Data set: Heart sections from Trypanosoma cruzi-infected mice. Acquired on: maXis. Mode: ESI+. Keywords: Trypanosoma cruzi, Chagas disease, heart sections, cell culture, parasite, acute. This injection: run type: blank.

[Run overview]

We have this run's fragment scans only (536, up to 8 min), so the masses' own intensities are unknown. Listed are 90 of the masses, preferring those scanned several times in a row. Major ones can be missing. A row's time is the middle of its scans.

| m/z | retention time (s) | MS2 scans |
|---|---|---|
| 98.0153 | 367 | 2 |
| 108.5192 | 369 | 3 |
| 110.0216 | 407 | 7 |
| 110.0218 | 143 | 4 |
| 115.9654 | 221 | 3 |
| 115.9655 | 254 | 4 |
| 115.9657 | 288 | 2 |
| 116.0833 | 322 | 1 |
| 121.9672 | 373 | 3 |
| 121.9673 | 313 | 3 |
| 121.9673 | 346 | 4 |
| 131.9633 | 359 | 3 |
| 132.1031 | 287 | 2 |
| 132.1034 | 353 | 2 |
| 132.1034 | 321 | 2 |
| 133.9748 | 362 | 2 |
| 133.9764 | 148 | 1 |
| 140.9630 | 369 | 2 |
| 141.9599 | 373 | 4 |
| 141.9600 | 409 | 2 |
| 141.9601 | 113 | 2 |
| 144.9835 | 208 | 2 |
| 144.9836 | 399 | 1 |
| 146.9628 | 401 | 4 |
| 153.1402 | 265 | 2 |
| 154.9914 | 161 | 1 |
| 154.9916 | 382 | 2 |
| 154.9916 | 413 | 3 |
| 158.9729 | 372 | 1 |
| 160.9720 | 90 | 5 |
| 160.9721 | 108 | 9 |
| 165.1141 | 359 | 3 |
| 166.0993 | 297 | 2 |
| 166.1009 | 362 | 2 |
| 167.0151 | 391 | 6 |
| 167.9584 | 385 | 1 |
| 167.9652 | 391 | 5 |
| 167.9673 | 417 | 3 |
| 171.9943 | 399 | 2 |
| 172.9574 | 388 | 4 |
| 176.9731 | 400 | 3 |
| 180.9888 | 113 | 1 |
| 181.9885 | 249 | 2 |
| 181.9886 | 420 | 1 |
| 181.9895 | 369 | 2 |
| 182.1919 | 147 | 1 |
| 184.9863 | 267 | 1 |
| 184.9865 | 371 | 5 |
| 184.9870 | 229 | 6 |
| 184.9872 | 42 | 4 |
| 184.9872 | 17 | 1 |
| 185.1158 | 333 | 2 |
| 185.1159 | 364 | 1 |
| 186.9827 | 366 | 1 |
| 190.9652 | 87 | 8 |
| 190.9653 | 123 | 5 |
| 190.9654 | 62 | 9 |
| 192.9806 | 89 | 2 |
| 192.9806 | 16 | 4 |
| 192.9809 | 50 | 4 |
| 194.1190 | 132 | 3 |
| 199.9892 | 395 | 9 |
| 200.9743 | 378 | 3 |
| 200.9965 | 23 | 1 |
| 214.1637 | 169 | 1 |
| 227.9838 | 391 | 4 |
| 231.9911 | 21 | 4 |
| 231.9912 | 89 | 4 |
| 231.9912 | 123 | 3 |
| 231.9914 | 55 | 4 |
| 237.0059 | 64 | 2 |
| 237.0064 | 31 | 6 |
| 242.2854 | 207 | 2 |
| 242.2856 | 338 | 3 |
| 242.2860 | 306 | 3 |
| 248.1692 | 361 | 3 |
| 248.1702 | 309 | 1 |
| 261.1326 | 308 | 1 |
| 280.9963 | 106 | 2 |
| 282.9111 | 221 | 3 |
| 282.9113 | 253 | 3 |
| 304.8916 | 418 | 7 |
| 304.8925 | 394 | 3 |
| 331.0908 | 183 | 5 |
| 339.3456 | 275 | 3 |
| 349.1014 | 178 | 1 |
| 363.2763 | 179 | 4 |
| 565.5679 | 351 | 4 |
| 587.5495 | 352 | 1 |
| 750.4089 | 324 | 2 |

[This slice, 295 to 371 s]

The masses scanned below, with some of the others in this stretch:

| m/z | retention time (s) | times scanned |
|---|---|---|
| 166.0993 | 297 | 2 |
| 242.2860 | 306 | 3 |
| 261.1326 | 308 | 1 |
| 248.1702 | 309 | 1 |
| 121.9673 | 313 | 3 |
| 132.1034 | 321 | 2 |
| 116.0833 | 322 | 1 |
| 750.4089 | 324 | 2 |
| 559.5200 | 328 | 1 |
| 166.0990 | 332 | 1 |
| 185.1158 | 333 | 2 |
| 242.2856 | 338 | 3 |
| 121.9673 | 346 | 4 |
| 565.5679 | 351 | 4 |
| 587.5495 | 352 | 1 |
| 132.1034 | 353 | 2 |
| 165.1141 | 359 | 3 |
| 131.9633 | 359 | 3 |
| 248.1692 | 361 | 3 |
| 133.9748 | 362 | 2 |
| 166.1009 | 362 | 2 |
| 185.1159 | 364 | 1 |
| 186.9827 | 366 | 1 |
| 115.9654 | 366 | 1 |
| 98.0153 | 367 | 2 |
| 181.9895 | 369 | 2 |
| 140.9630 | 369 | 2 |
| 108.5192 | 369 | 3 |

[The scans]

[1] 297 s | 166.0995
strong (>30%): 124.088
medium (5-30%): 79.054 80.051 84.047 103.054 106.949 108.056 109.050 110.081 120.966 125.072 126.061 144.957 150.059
Ion C8H12N3O+, likely [M+H]+ of C8H11N3O; structure open. A better scan would help confirm this. Estimated probability 0.74.
Peaks:
- 79.054 = C6H7+
- 80.051 = C5H6N+
- 108.056 = C5H6N3+
- 124.088 = C6H10N3+
- 125.072 = C6H9N2O+

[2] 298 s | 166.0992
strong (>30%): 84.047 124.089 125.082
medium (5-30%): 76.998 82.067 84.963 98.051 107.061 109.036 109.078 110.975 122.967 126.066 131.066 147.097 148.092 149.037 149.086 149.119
Ion formula C8H12N3O+; adduct and structure open. A better scan would help confirm this.

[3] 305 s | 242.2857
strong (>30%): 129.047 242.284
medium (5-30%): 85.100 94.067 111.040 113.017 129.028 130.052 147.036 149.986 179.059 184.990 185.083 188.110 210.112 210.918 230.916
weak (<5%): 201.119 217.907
Ion formula probably C16H36N+. A better scan would help confirm this.

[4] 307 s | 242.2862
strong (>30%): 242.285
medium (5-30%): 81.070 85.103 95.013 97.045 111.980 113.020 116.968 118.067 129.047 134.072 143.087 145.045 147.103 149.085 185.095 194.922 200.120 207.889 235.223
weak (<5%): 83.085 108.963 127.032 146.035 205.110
Ion formula probably C16H36N+. A better scan would help confirm this.

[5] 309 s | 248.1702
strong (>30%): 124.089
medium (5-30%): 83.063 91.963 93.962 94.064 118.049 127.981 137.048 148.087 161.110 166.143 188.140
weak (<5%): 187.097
Ion formula probably C12H19N6+. The selected precursor is its M+1 isotope peak.

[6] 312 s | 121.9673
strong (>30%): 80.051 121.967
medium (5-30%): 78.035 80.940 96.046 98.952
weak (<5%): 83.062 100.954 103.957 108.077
Likely inorganic or metal-containing ion. A better scan would help confirm this. Estimated probability 0.76.

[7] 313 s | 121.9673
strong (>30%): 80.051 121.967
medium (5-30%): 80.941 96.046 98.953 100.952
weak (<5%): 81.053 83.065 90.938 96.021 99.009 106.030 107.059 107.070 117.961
Likely inorganic or metal-containing ion. A better scan would help confirm this. Estimated probability 0.75.

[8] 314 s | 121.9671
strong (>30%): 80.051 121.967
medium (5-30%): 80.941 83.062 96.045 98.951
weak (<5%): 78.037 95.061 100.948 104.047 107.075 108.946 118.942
Likely inorganic or metal-containing ion. A better scan would help confirm this. Estimated probability 0.77.

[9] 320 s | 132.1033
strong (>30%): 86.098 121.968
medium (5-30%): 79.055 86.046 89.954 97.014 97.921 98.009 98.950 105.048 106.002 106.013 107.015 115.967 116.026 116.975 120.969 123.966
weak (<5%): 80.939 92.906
Ion formula probably C6H14NO2+. A better scan would help confirm this. Some main peaks are unassigned, so the spectrum may be mixed.

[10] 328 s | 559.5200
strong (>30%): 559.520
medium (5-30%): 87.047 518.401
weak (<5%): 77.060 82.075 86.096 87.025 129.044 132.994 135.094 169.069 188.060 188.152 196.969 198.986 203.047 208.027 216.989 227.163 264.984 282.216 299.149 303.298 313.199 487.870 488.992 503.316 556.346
Ion formula C34H68N2NaO2+; adduct and structure open. This ion alone may not settle the call.

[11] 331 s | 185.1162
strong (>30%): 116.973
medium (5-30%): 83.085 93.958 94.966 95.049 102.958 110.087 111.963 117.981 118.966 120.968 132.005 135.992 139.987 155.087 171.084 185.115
Likely inorganic or metal-containing ion. A better scan would help confirm this. Estimated probability 0.74.

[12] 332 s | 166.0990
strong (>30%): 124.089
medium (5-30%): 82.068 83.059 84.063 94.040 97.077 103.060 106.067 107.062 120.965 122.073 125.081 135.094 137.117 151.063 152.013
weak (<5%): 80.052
Ion formula C8H12N3O+; adduct and structure open. A better scan would help confirm this.

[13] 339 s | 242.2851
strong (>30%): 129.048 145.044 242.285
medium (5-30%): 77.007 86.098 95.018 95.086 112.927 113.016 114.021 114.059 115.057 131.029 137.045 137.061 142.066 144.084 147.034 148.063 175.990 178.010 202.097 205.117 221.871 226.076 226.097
Ion formula probably C16H36N+. A better scan would help confirm this. Some main peaks are unassigned, so the spectrum may be mixed.

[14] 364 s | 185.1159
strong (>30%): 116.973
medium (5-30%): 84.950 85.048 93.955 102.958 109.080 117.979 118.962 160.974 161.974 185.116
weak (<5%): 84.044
Likely inorganic or metal-containing ion. A better scan would help confirm this. Estimated probability 0.75.

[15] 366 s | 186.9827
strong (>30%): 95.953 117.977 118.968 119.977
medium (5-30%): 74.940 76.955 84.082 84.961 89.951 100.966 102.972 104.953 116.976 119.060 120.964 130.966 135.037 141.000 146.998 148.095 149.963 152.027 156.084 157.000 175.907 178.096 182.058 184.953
No confident formula. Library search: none.

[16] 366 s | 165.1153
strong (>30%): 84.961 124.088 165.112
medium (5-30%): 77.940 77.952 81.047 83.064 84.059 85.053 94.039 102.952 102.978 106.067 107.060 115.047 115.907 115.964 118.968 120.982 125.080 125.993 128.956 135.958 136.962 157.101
Ion formula probably C8H13N4+. A better scan would help confirm this. Some main peaks are unassigned, so the spectrum may be mixed.

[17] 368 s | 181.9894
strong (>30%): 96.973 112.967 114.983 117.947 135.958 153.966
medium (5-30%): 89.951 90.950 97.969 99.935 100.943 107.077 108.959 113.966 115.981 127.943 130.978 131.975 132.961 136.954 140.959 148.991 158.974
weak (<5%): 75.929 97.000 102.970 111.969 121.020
Likely inorganic or metal-containing ion. Estimated probability 0.80.

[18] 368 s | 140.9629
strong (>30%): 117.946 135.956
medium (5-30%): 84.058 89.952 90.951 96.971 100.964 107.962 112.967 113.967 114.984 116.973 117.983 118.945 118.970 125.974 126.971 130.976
Likely inorganic or metal-containing ion. Estimated probability 0.80.

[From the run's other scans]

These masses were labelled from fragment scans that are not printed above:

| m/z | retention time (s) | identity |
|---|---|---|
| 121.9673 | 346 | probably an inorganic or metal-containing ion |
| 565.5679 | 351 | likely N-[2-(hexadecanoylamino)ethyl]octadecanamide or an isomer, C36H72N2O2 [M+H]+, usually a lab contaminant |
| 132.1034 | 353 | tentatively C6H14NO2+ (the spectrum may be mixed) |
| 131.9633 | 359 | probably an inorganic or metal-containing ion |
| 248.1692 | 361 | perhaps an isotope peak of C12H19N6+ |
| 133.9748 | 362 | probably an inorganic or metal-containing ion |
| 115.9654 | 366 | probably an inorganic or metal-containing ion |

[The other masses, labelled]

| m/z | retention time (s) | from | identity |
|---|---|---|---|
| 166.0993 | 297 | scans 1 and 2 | probably C8H11N3O [M+H]+ |
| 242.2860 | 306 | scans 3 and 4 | tentatively C16H36N+ |
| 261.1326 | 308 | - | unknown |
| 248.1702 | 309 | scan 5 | perhaps an isotope peak of C12H19N6+ |
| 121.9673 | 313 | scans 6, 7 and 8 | probably an inorganic or metal-containing ion |
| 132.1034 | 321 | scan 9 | tentatively C6H14NO2+ (the spectrum may be mixed) |
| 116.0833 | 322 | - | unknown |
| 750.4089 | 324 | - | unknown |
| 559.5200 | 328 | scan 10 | probably C34H68N2NaO2+ |
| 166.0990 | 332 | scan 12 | probably C8H12N3O+ |
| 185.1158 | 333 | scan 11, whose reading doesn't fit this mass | unknown |
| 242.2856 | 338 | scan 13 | tentatively C16H36N+ (the spectrum may be mixed) |
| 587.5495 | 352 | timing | probably [M+Na]+ of the molecule that gives 565.5679 (likely N-[2-(hexadecanoylamino)ethyl]octadecanamide or an isomer), usually a lab contaminant |
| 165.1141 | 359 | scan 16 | tentatively C8H13N4+ (the spectrum may be mixed) |
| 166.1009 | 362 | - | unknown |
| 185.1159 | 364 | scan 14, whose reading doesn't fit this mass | unknown |
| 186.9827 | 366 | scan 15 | unknown |
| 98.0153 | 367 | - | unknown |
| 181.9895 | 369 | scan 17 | probably an inorganic or metal-containing ion |
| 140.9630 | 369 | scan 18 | probably an inorganic or metal-containing ion |
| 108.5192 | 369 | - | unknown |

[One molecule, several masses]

- At 351 s, 2 masses probably come from one molecule, likely N-[2-(hexadecanoylamino)ethyl]octadecanamide or an isomer (C36H72N2O2), usually a lab contaminant: 565.5679 [M+H]+ and 587.5495 [M+Na]+.